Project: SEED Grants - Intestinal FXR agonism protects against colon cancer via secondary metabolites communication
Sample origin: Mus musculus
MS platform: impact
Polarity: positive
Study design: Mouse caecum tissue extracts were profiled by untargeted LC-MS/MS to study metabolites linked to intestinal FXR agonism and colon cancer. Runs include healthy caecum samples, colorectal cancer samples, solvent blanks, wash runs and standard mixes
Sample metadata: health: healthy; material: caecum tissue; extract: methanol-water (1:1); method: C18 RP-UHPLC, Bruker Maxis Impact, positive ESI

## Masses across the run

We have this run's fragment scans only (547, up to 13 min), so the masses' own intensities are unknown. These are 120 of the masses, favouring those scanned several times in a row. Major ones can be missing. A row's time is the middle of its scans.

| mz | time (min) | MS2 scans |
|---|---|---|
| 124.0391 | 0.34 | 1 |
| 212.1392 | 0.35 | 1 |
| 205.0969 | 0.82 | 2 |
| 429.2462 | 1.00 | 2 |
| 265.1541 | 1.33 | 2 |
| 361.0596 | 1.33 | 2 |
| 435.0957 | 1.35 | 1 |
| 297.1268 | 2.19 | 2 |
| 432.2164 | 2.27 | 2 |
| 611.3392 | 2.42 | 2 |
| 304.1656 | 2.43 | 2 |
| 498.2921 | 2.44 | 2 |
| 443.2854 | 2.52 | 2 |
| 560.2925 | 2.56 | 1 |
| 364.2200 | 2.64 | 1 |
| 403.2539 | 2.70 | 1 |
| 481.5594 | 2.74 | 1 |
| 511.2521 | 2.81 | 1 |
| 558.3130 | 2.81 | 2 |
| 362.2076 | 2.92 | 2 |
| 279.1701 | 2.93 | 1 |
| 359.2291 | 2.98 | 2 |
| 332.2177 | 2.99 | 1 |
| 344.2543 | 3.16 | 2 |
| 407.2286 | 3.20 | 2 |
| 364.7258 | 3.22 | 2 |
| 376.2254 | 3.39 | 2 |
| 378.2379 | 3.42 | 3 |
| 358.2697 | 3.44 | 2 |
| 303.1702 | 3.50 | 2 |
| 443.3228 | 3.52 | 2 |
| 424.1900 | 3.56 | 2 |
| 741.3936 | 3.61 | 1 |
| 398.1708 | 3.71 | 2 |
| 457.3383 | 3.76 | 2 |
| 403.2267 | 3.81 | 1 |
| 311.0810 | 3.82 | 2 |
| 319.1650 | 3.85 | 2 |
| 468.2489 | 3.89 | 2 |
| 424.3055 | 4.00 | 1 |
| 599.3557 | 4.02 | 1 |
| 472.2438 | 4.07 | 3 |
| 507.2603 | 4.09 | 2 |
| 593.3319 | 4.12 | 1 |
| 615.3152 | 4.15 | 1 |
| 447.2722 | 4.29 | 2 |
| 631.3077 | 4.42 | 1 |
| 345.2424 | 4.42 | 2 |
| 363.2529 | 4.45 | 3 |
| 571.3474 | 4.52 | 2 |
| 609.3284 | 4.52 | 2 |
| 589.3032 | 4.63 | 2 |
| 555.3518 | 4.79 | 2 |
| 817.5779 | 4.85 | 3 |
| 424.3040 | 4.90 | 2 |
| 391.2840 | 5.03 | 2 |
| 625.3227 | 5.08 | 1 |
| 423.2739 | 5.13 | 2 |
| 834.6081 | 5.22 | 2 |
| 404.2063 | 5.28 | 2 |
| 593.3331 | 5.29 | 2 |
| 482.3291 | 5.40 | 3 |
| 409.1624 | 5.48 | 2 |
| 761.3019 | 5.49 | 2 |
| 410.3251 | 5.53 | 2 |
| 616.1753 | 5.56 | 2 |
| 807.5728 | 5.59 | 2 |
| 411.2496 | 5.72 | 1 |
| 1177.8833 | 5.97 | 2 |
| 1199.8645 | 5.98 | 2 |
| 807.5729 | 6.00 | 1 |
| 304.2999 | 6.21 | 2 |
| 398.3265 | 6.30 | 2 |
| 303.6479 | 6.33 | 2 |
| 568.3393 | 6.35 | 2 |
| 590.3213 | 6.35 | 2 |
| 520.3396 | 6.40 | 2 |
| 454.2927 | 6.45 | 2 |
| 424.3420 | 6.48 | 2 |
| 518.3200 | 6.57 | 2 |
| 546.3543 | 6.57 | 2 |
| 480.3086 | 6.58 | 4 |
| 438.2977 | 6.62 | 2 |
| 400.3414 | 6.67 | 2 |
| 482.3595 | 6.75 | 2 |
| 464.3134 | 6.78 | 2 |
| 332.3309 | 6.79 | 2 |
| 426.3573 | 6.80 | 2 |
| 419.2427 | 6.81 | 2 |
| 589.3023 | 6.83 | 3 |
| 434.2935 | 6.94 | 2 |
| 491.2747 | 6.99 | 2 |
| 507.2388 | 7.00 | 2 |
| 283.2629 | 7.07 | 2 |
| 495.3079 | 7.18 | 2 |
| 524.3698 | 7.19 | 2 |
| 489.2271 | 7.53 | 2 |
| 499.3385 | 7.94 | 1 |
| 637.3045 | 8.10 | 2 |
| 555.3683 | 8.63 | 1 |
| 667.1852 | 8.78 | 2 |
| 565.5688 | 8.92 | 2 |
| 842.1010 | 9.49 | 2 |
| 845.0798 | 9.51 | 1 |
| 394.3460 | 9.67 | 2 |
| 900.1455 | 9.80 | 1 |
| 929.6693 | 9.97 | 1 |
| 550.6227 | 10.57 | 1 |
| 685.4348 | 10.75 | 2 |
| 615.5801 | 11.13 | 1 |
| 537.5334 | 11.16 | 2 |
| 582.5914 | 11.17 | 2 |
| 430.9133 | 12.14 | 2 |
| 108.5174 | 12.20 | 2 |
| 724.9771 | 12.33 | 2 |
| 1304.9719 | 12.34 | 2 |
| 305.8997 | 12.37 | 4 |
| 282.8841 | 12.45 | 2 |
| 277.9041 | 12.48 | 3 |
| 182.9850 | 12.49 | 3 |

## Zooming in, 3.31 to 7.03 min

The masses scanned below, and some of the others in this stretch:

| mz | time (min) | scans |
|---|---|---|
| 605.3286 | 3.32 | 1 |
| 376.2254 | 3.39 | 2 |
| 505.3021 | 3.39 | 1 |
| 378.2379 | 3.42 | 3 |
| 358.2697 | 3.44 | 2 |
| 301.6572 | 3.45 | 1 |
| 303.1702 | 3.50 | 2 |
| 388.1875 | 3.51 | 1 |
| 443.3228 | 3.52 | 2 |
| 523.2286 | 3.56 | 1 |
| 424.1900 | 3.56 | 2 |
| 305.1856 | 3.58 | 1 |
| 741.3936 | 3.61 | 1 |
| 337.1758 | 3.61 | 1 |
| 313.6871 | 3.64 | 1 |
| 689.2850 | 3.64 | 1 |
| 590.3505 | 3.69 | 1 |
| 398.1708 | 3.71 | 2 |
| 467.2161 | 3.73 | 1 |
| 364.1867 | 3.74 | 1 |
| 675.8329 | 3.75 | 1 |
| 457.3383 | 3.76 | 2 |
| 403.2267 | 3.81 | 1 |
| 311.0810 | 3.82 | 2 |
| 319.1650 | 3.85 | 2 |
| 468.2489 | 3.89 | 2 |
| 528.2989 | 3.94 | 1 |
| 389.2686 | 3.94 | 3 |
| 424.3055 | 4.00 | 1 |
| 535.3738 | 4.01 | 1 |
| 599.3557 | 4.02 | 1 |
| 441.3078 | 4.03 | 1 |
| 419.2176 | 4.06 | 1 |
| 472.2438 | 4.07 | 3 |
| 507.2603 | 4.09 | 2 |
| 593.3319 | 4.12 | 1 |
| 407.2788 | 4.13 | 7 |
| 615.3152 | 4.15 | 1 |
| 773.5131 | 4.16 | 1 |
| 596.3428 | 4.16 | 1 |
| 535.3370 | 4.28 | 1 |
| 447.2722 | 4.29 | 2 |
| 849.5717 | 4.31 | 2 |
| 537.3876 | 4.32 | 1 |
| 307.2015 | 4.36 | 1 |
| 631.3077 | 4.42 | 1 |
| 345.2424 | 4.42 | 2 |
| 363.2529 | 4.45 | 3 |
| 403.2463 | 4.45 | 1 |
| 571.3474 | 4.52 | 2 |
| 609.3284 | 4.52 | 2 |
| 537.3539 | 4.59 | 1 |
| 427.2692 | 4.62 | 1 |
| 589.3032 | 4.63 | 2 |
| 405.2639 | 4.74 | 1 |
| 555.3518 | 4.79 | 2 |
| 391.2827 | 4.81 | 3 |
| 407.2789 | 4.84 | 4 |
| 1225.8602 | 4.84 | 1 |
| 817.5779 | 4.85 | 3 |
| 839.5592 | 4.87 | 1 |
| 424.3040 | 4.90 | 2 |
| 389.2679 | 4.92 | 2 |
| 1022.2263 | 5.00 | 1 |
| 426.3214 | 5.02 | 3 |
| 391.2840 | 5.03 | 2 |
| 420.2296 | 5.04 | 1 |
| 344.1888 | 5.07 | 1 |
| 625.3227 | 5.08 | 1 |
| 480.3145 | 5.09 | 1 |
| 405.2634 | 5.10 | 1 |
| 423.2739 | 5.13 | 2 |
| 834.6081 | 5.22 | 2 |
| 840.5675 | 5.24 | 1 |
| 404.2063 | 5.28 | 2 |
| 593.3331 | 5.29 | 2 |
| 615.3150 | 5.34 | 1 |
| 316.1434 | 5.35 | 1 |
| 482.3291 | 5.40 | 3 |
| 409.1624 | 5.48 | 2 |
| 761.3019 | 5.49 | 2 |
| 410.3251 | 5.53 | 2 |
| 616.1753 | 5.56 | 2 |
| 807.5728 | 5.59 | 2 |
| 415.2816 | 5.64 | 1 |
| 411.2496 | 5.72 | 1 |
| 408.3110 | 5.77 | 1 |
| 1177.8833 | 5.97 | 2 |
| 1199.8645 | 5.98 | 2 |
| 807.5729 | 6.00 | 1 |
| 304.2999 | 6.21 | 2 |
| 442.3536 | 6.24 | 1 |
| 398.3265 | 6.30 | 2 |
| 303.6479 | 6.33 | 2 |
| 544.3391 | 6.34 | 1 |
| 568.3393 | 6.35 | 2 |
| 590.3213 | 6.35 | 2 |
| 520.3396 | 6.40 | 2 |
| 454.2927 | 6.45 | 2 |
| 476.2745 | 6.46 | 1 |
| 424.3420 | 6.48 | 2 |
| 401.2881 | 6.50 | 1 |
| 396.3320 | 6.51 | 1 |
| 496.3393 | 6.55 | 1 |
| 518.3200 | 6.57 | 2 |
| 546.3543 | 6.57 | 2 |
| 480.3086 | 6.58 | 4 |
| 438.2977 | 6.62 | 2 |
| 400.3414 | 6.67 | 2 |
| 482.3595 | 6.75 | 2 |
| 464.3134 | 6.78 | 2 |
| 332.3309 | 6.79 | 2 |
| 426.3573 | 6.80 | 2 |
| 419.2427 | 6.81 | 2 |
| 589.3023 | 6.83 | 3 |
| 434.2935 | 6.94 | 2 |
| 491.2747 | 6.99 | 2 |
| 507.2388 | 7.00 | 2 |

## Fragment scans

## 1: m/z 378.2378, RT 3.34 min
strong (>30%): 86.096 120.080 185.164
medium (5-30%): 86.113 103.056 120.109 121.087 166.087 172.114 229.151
[M+H]+ of C20H31N3O4; a weak lead is Leu-Val-Phe, CC(C)CC(N)C(=O)NC(C(=O)NC(Cc1ccccc1)C(=O)O)C(C)C or something close to it.
Candidates for C20H31N3O4 [M+H]+, with the chance of each: Leu-Val-Phe, CC(C)CC(N)C(=O)NC(C(=O)NC(Cc1ccccc1)C(=O)O)C(C)C, p=21%; Val-Ile-Phe, CCC(C)C(NC(=O)C(N)C(C)C)C(=O)NC(Cc1ccccc1)C(=O)O, p=7%; Ile-Val-Phe, CCC(C)C(N)C(=O)NC(C(=O)NC(Cc1ccccc1)C(=O)O)C(C)C, p=6%; Val-Leu-Phe, CC(C)CC(NC(=O)C(N)C(C)C)C(=O)NC(Cc1ccccc1)C(=O)O, p=6%; other, p=60%

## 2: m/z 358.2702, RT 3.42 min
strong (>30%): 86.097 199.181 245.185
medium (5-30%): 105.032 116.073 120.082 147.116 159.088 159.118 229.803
C18H36N3O4+; most likely C18H35N3O4 as [M+H]+. No structure assigned. This scan alone may not settle the call.
Candidates for C18H35N3O4 [M+H]+, with the chance of each: Leu-leu-leu, CC(C)CC(N)C(=O)NC(CC(C)C)C(=O)NC(CC(C)C)C(=O)O, p=12%; Ile-Ile-Ile, CCC(C)C(N)C(=O)NC(C(=O)NC(C(=O)O)C(C)CC)C(C)CC, p=3%; other, p=85%

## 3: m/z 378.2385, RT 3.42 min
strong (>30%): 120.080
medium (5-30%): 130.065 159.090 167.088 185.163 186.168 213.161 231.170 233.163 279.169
Peaks explained: 279.169 C15H23N2O3+, 233.163 C14H21N2O+, 130.065 C9H8N+, 120.080 C8H10N+. C20H32N3O4+; most likely C20H31N3O4 as [M+H]+. No structure assigned. Likely class: Carboxylic acids and derivatives.
Candidates for C20H31N3O4 [M+H]+, with the chance of each: Phe-Leu-Val, CC(C)CC(NC(=O)C(N)Cc1ccccc1)C(=O)NC(C(=O)O)C(C)C, p=22%; Phe-Ile-Val, CCC(C)C(NC(=O)C(N)Cc1ccccc1)C(=O)NC(C(=O)O)C(C)C, p=14%; Phe-Val-Ile, CCC(C)C(NC(=O)C(NC(=O)C(N)Cc1ccccc1)C(C)C)C(=O)O, p=9%; Val-Leu-Phe, CC(C)CC(NC(=O)C(N)C(C)C)C(=O)NC(Cc1ccccc1)C(=O)O, p=3%; other, p=52%

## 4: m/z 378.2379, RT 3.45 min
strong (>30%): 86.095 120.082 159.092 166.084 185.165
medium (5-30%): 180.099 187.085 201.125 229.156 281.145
Assigned product ions: 185.165 C10H21N2O+, 159.092 C10H11N2+. Tentative composition C20H32N3O4+.

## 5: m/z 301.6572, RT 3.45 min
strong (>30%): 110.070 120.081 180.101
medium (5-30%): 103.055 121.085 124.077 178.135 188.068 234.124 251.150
No formula scored well. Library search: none.

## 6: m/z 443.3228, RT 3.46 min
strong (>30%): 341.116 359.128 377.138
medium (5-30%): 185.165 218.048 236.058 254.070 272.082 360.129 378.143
Tentative composition C22H43N4O5+. The call may need more than this one scan. Some main peaks are unassigned, so the spectrum may be mixed.

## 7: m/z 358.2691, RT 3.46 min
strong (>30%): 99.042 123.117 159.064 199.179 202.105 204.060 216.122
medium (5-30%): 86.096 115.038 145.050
Tentative composition C18H36N3O4+. This scan alone may not settle the call.

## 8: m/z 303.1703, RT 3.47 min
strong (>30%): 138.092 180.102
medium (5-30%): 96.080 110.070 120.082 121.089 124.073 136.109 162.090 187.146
Tentative composition C17H23N2O3+.

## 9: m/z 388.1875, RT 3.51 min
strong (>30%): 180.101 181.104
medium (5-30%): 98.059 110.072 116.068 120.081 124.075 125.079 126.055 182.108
Small ions: 126.055 C6H8NO2+, 124.075 C7H10NO+, 120.081 C8H10N+. No formula scored well. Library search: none.

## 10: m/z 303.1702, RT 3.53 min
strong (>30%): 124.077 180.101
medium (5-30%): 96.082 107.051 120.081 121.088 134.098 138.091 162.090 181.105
C17H23N2O3+; most likely C17H22N2O3 as [M+H]+. No structure assigned. This scan alone may not settle the call.

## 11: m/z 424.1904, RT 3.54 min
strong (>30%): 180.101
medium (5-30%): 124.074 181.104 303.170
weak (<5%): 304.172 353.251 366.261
Tentative composition C20H30N3O5S+. This scan alone may not settle the call.

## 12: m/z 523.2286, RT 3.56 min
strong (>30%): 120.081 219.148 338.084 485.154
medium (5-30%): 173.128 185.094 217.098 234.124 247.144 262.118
Small ions: 173.128 C8H17N2O2+, 120.081 C8H10N+. Possible markers: 120.081 (phenylalanine immonium). No formula scored well. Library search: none.

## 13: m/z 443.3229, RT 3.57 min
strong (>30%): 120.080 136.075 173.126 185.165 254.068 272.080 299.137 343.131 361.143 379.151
Tentative composition C22H43N4O5+. The call may need more than this one scan.

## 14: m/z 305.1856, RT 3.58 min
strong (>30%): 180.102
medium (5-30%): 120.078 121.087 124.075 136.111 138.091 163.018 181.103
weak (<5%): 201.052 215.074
Fragments: 180.102 C10H14NO2+, 138.091 C8H12NO+, 124.075 C7H10NO+. C17H25N2O3+; most likely C17H24N2O3 as [M+H]+. No structure assigned.

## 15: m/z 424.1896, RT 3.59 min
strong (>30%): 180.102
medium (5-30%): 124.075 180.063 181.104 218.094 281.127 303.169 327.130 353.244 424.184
Tentative composition C20H30N3O5S+. This scan alone may not settle the call.

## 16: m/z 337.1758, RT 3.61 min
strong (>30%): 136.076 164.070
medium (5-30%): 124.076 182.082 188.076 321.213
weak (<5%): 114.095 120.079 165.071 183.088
Tentative composition C17H25N2O5+. The call may need more than this one scan.

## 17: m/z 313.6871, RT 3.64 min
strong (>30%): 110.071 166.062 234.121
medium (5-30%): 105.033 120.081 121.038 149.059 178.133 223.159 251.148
Small ions: 110.071 C5H8N3+. Possible markers: 110.071 (histidine immonium). No formula scored well. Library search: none.

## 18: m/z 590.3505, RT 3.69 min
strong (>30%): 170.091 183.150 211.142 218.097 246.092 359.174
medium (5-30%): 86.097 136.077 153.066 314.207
No formula scored well. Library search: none.

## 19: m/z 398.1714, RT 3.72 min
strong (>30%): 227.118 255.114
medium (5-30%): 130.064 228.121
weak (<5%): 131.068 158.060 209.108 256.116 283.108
C21H24N3O5+; most likely C21H23N3O5 as [M+H]+. No structure assigned.
Candidates for C21H23N3O5 [M+H]+, with the chance of each: O=C(Cc1c[nH]c2ccccc12)C(=O)N1CCCC1C(=O)N1CCCC1C(=O)O (in silico), p=21%; other, p=79%

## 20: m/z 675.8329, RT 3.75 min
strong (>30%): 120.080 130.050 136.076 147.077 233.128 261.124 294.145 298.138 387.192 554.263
Small ions: 130.050 C5H8NO3+, 120.080 C8H10N+. Possible markers: 120.080 (phenylalanine immonium). No formula scored well. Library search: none.

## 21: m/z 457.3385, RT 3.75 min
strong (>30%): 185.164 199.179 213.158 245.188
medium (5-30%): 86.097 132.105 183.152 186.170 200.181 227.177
Tentative composition C23H45N4O5+.

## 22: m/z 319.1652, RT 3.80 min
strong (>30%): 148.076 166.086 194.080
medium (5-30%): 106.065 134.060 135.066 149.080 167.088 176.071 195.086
C17H23N2O4+; most likely C17H22N2O4 as [M+H]+. No structure assigned.

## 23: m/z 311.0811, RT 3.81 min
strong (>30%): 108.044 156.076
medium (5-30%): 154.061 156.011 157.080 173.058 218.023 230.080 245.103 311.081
[M+H]+ of C12H14N4O4S, probably Sulfadimethoxine, COc1cc(NS(=O)(=O)c2ccc(N)cc2)nc(OC)n1. Likely class: Benzene and substituted derivatives.
Candidates for C12H14N4O4S [M+H]+, with the chance of each: Sulfadimethoxine, COc1cc(NS(=O)(=O)c2ccc(N)cc2)nc(OC)n1, p=78%; sulphamoprine, COc1cc(OC)nc(NS(=O)(=O)c2ccc(N)cc2)n1, p=9%; Sulfadoxine, COc1ncnc(NS(=O)(=O)c2ccc(N)cc2)c1OC, p=5%; other, p=8%

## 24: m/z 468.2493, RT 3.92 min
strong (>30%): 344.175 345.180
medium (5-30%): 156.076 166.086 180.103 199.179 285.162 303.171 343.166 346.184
Tentative composition C26H34N3O5+.
Candidates for C26H33N3O5 [M+H]+, with the chance of each: CCCN1C(=O)C2C(C(=O)Nc3ccc(OC)cc3)C3C=CC2(O3)C1C(=O)NC1CCCCC1, p=38%; CCCN1C(=O)C2C(C(=O)Nc3cccc(OC)c3)C3C=CC2(O3)C1C(=O)NC1CCCCC1, p=10%; other, p=52%

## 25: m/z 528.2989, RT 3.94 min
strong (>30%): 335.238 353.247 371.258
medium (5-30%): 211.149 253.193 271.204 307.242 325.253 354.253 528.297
Tentative composition C27H46NO7S+. Likely class: Steroids and steroid derivatives.

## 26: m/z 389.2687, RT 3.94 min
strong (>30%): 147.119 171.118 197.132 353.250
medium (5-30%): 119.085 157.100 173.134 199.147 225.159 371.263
Assigned ions: 199.147 C15H19+, 197.132 C15H17+, 157.100 C12H13+, 119.085 C9H11+. C24H37O4+; most likely C24H36O4 as [M+H]+. No structure assigned.

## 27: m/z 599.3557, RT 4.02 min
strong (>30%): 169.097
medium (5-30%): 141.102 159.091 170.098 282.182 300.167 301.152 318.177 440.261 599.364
Tentative composition C31H47N6O6+.

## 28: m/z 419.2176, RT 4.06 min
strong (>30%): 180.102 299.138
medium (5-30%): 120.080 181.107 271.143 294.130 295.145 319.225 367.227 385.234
Small ions: 120.080 C8H10N+. No formula scored well. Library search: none.

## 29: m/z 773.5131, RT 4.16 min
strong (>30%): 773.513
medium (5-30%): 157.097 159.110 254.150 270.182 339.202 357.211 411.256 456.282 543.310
Small ions: 157.097 C7H13N2O2+. No formula scored well. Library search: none.

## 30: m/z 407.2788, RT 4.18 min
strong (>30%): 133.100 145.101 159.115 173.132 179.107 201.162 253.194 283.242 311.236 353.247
C24H39O5+; most likely C24H38O5 as [M+H]+. No structure assigned. Likely class: Steroids and steroid derivatives.

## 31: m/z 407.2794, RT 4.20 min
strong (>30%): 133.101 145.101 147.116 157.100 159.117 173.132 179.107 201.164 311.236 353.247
C24H39O5+; most likely C24H38O5 as [M+H]+. No structure assigned. Likely class: Steroids and steroid derivatives.

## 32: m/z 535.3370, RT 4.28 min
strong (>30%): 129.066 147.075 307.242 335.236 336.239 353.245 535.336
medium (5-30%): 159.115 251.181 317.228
Tentative composition C29H47N2O7+.

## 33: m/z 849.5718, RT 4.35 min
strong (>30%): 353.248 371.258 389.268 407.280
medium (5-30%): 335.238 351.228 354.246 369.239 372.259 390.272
Fragments: 407.280 C24H39O5+, 389.268 C24H37O4+, 371.258 C24H35O3+, 353.248 C24H33O2+. Composition C48H81O12+; not identified further. Likely class: Steroids and steroid derivatives.

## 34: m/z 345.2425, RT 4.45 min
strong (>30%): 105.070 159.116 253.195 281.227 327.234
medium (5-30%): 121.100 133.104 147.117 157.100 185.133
Composition C22H33O3+; not identified further.
Candidates, with the chance of each: Dinorhyocholic acid, CC(C(=O)O)C1CCC2C3C(O)C(O)C4CC(O)CCC4(C)C3CCC12C as [M+H-2H2O]+, p=17%; CC1C(=O)OC2CC3C4CCC5CC6OC6CC5(C)C4CCC3(C)C21 as [M+H]+, p=9%; CC1C(=O)OC2CC3C4CCC5CC(O)C(O)CC5(C)C4CCC3(C)C21 as [M+H-H2O]+, p=7%; CC(C(=O)O)C1CCC2C3CC(=O)C45CC4CCC5(C)C3CCC12C as [M+H]+, p=4%; CC1C(=O)OC2CC3C4CCC5CC(=O)CCC5(C)C4CCC3(C)C21 as [M+H]+, p=4%; other, p=59%

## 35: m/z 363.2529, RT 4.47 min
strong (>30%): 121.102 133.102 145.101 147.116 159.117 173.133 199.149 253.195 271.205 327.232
Composition C22H35O4+; not identified further. This ion alone may not settle the call.

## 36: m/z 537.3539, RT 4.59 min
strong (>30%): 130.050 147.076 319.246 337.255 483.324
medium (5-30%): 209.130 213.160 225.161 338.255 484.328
Composition C29H49N2O7+; not identified further.

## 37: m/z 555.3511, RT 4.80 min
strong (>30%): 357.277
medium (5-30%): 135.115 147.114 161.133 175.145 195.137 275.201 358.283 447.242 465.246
Tentative composition C30H51O9+. Likely class: Steroids and steroid derivatives.
Candidates for C30H50O9 [M+H]+, with the chance of each: chenodeoxycholic acid-3-O-glucoside, CC(CCC(=O)O)C1CCC2C3C(O)CC4CC(OC5OC(CO)C(O)C(O)C5O)CCC4(C)C3CCC12C, p=15%; other, p=85%

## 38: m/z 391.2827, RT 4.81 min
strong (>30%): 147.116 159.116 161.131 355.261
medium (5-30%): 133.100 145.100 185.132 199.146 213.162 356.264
Fragments: 355.261 C24H35O2+, 213.162 C16H21+, 159.116 C12H15+, 147.116 C11H15+. C24H39O4+; most likely C24H38O4 as [M+H]+. No structure assigned. Likely class: Steroids and steroid derivatives.
Candidates, with the chance of each: CC(CCC(=O)O)C1CCC2C3CC(=O)C4CC(O)CCC4(C)C3CCC12C as [M+H]+, p=16%; 3beta,7beta-Dihydroxychol-5-en-24-oic Acid, CC(CCC(=O)O)C1CCC2C3C(O)C=C4CC(O)CCC4(C)C3CCC12C as [M+H]+, p=6%; Muricholic acid, CC(CCC(=O)O)C1CCC2C3C(O)C(O)C4CC(O)CCC4(C)C3CCC12C as [M+H-H2O]+, p=4%; 12alpha-hydroxy-3-oxo-5beta-cholan-24-oate, CC(CCC(=O)O)C1CCC2C3CCC4CC(=O)CCC4(C)C3CC(O)C12C as [M+H]+, p=4%; other, p=70%

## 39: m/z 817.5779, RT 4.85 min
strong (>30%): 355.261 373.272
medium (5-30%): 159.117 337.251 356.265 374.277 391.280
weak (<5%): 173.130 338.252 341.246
Assigned product ions: 373.272 C24H37O3+, 355.261 C24H35O2+, 337.251 C24H33O+. Tentative composition C48H81O10+.

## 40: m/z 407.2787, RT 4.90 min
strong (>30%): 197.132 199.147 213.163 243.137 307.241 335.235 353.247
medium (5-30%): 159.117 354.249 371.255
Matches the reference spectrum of 3-alpha-7-beta-12-keto. Formula C24H38O5, ion [M+H]+, structure C1CC(C(C)CCC(=O)O)C2(C)C(=O)CC3C(C(O)CC4CC(O)CCC43C)C12. (Lipids and lipid-like molecules > Steroids and steroid derivatives)

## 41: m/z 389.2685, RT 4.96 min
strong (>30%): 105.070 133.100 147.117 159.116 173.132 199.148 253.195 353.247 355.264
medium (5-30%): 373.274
Fragment formulas: 353.247 C24H33O2+, 159.116 C12H15+, 147.117 C11H15+. Composition C24H37O4+; not identified further. Likely class: Steroids and steroid derivatives.

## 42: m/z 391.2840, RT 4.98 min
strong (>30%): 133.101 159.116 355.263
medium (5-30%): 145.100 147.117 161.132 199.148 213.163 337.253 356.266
Fragments: 355.263 C24H35O2+, 337.253 C24H33O+, 199.148 C15H19+, 161.132 C12H17+, 159.116 C12H15+, 133.101 C10H13+. Composition C24H39O4+; not identified further. Likely class: Steroids and steroid derivatives.

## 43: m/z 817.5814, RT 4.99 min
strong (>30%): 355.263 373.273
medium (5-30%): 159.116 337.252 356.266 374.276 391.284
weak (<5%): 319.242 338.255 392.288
Peaks explained: 391.284 C24H39O4+, 373.273 C24H37O3+, 355.263 C24H35O2+. Composition C48H81O10+; not identified further. Likely class: Steroids and steroid derivatives.

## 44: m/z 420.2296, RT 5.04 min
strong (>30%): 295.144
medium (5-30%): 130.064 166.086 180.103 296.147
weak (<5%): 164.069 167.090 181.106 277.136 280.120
Tentative composition C25H30N3O3+.

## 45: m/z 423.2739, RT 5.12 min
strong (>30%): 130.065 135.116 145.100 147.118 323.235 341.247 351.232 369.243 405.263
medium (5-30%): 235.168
C24H39O6+; most likely C24H38O6 as [M+H]+. No structure assigned.
Candidates for C24H38O6 [M+H]+, with the chance of each: CC(CCC(=O)O)C1CCC2C(C(=O)O)C(C3(C)CCCCC3C(=O)O)CCC12C, p=10%; other, p=90%

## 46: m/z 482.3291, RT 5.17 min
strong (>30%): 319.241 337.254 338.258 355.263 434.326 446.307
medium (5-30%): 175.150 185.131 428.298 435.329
C27H48NO4S+; most likely C27H47NO4S as [M+H]+. No structure assigned. Likely class: Steroids and steroid derivatives.
Candidates for C27H47NO4S [M+H]+, with the chance of each: CSCCNC(=O)CCC(C)C1CCC2C3C(O)C(O)C4CC(O)CCC4(C)C3CCC12C, p=47%; CSCCNC(=O)CCC(C)C1CCC2C3C(O)CC4CC(O)CCC4(C)C3CC(O)C12C, p=6%; other, p=47%

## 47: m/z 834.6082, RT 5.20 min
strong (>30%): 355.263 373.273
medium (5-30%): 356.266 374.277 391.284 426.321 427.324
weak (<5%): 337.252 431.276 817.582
Composition C48H84NO10+; not identified further. Likely class: Steroids and steroid derivatives.

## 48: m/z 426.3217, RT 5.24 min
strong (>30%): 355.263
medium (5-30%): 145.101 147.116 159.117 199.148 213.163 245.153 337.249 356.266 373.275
Level 3: C24H40O5 | [M+NH4]+ | cholic acid or isomer | CC(CCC(=O)O)C1CCC2C3C(O)CC4CC(O)CCC4(C)C3CC(O)C12C. Compound class: Lipids and lipid-like molecules > Steroids and steroid derivatives.

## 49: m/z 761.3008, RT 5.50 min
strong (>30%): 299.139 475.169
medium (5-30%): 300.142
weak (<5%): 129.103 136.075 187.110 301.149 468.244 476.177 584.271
[M+H]+ of C39H44N4O12; a weak lead is Bilirubin glucuronide, C=CC1=C(C)C(=Cc2[nH]c(Cc3[nH]c(C=C4NC(=O)C(C)=C4C=C)c(C)c3CCC(=O)O)c(CCC(=O)OC3OC(C(=O)O)C(O)C(O)C3O)c2C)NC1=O or something close to it. Likely class: Tetrapyrroles and derivatives.
Candidates for C39H44N4O12 [M+H]+, with the chance of each: Bilirubin glucuronide, C=CC1=C(C)C(=Cc2[nH]c(Cc3[nH]c(C=C4NC(=O)C(C)=C4C=C)c(C)c3CCC(=O)O)c(CCC(=O)OC3OC(C(=O)O)C(O)C(O)C3O)c2C)NC1=O, p=23%; mono(glucosyluronic acid)bilirubin, C=CC1=C(C)C(=Cc2[nH]c(Cc3[nH]c(C=C4NC(=O)C(C)=C4C=C)c(C)c3CCC(=O)OC3OC(C(=O)O)C(O)C(O)C3O)c(CCC(=O)O)c2C)NC1=O, p=21%; C=CC1=C(C)C(=Cc2[nH]c(Cc3[nH]c(C=C4NC(=O)C(C)=C4C=C)c(C)c3CCC(=O)O)c(CCC(=O)OC3C(O)C(O)OC(C(=O)O)C3O)c2C)NC1=O, p=3%; C=CC1=C(C)C(=Cc2[nH]c(Cc3[nH]c(C=C4NC(=O)C(C)=C4C=C)c(C)c3CCC(=O)O)c(CCC(=O)OC3C(O)OC(C(=O)O)C(O)C3O)c2C)NC1=O, p=3%; other, p=50%

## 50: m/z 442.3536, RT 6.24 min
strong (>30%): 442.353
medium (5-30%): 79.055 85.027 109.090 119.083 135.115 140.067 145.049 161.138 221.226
Tentative composition C25H48NO5+. This scan alone may not settle the call.

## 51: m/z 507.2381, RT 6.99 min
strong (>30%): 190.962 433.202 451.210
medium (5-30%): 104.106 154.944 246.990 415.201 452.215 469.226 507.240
Small ions: 104.106 C5H14NO+. No formula scored well. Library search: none.

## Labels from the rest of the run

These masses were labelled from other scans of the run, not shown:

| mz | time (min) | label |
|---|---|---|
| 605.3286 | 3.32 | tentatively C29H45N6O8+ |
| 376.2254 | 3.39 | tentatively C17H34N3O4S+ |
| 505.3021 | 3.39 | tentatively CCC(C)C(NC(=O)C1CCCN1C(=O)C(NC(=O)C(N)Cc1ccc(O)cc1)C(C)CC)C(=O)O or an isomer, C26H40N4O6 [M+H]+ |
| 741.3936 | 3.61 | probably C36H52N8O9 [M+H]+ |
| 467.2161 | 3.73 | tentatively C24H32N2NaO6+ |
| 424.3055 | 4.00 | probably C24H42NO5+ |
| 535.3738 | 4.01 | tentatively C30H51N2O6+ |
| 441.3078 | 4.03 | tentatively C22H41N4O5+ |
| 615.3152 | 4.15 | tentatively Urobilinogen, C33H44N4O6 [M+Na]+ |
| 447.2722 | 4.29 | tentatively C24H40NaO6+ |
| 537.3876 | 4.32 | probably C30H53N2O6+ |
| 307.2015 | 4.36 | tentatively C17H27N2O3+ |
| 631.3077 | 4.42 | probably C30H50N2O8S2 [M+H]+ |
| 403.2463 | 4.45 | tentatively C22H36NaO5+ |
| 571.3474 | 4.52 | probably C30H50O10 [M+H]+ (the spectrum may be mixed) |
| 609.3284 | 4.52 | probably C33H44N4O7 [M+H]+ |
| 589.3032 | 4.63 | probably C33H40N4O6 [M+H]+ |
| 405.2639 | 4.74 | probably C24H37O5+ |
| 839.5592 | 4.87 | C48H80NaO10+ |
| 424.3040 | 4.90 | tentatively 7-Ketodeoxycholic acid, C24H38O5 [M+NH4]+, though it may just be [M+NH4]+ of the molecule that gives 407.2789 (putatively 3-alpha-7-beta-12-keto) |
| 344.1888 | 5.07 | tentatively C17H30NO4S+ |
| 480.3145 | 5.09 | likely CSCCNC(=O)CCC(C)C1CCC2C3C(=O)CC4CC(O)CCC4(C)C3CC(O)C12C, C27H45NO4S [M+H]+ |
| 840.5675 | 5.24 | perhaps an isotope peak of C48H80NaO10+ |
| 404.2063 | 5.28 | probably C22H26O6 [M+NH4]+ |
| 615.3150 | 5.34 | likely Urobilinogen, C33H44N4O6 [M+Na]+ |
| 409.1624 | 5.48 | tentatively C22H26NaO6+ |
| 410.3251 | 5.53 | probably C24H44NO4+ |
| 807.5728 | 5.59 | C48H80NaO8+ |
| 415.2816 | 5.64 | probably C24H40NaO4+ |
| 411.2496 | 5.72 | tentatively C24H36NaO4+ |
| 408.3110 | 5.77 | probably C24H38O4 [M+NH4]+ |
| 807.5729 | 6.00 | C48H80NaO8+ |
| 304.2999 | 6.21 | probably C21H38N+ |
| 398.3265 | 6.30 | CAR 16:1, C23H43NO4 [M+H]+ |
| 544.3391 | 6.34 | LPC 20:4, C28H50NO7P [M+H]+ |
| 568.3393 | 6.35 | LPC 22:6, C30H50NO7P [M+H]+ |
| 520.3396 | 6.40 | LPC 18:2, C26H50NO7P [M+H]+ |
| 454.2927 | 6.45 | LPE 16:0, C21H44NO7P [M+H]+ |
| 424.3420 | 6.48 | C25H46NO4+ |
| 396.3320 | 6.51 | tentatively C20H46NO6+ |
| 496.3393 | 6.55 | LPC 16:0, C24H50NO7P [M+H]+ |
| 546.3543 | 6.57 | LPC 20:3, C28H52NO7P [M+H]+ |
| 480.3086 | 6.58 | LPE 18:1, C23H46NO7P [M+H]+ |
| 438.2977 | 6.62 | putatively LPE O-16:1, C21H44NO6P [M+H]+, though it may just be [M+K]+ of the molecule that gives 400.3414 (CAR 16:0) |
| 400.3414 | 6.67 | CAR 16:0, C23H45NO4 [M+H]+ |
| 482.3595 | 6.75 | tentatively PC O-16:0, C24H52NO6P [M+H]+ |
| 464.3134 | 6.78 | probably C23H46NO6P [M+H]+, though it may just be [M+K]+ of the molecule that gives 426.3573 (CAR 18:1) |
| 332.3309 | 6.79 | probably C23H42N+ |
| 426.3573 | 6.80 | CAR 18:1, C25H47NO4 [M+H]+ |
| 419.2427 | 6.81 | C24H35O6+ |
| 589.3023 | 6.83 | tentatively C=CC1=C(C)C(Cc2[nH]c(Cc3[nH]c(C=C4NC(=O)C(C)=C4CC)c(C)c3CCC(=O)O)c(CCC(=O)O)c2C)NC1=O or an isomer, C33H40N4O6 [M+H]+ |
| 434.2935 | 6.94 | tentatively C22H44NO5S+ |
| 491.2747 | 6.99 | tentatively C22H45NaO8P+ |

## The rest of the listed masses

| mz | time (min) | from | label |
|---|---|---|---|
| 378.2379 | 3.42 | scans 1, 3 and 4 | tentatively Leu-Val-Phe or an isomer, C20H31N3O4 [M+H]+ |
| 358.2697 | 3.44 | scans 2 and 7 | probably C18H35N3O4 [M+H]+ |
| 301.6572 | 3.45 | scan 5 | not assigned |
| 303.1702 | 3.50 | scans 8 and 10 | probably C17H22N2O3 [M+H]+ |
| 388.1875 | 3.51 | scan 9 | not assigned |
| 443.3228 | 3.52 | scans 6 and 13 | tentatively C22H43N4O5+ (the spectrum may be mixed) |
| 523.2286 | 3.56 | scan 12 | not assigned |
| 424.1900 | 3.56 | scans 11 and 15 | tentatively C20H30N3O5S+ |
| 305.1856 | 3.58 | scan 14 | probably C17H24N2O3 [M+H]+ |
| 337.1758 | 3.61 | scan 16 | tentatively C17H25N2O5+ |
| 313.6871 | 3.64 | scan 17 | not assigned |
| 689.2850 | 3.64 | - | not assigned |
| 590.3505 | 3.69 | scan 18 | not assigned |
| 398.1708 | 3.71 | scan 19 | probably C21H23N3O5 [M+H]+ |
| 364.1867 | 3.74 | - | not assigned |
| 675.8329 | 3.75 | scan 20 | not assigned |
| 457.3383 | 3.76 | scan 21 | tentatively C23H45N4O5+ |
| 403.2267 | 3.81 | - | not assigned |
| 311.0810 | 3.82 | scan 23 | likely Sulfadimethoxine, C12H14N4O4S [M+H]+, often an added standard |
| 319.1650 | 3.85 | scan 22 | probably C17H22N2O4 [M+H]+ |
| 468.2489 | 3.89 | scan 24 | tentatively C26H34N3O5+ |
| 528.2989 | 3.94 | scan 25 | tentatively C27H46NO7S+ |
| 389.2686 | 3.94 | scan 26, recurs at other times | probably C24H36O4 [M+H]+ (perhaps background, or a peak's tail) |
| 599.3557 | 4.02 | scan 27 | tentatively C31H47N6O6+ |
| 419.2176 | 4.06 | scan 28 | not assigned |
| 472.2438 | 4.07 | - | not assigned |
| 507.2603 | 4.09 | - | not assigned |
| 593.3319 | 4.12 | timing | probably [M+H]+ of the molecule that gives 615.3152 (tentatively Urobilinogen) |
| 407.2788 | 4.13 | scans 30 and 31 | probably C24H38O5 [M+H]+ |
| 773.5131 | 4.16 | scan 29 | not assigned |
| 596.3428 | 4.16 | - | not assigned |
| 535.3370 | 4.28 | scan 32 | tentatively C29H47N2O7+ |
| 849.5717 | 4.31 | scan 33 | C48H81O12+ |
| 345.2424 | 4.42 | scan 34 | C22H33O3+ |
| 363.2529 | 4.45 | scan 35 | probably C22H35O4+ |
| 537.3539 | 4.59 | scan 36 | probably C29H49N2O7+ |
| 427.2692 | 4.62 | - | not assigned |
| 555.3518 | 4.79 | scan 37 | tentatively C30H51O9+ |
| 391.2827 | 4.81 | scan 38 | probably C24H38O4 [M+H]+ |
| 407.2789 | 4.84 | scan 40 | putatively 3-alpha-7-beta-12-keto, C24H38O5 [M+H]+ |
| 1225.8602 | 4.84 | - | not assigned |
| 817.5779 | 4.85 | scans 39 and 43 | tentatively C48H81O10+ |
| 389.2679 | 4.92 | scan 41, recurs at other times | C24H37O4+ (perhaps background, or a peak's tail) |
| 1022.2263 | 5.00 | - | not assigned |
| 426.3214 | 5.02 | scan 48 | tentatively cholic acid or an isomer, C24H40O5 [M+NH4]+ |
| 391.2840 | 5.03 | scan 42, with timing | probably [M+H-H2O]+ of the molecule that gives 426.3214 (tentatively cholic acid or an isomer) |
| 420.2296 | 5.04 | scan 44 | tentatively C25H30N3O3+ |
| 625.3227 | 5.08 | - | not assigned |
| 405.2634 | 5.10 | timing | probably [M+H-H2O]+ of the molecule that gives 423.2739 (C24H38O6) |
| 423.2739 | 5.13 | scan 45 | probably C24H38O6 [M+H]+ |
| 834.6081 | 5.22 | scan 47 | C48H84NO10+ |
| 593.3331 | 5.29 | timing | probably [M+H]+ of the molecule that gives 615.3150 (likely Urobilinogen) |
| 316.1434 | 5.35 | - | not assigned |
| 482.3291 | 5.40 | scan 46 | probably C27H47NO4S [M+H]+ |
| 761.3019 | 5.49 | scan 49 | tentatively Bilirubin glucuronide or an isomer, C39H44N4O12 [M+H]+ |
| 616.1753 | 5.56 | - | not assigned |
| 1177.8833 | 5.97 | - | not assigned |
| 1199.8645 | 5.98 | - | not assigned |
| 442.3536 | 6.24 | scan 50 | tentatively C25H48NO5+ |
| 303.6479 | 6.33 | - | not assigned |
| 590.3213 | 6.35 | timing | probably [M+Na]+ of the molecule that gives 568.3393 (LPC 22:6) |
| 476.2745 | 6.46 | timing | probably [M+Na]+ of the molecule that gives 454.2927 (LPE 16:0) |
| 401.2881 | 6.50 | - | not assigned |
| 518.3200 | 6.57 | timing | probably [M+Na]+ of the molecule that gives 496.3393 (LPC 16:0) |
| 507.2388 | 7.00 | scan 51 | not assigned |

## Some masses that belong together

- At 4.15 min, 2 masses probably come from one molecule, tentatively Urobilinogen (C33H44N4O6): 615.3152 [M+Na]+ and 593.3319 [M+H]+.
- At 5.02 min, 2 masses probably come from one molecule, tentatively cholic acid or an isomer (C24H40O5): 426.3214 [M+NH4]+ and 391.2840 [M+H-H2O]+.
- At 5.13 min, 2 masses probably come from one molecule, C24H38O6: 423.2739 [M+H]+ and 405.2634 [M+H-H2O]+.
- At 5.34 min, 2 masses probably come from one molecule, likely Urobilinogen (C33H44N4O6): 615.3150 [M+Na]+ and 593.3331 [M+H]+.
- At 6.35 min, 2 masses probably come from one molecule, LPC 22:6 (C30H50NO7P): 568.3393 [M+H]+ and 590.3213 [M+Na]+.
- At 6.45 min, 2 masses probably come from one molecule, LPE 16:0 (C21H44NO7P): 454.2927 [M+H]+ and 476.2745 [M+Na]+.
- At 6.55 min, 2 masses probably come from one molecule, LPC 16:0 (C24H50NO7P): 496.3393 [M+H]+ and 518.3200 [M+Na]+.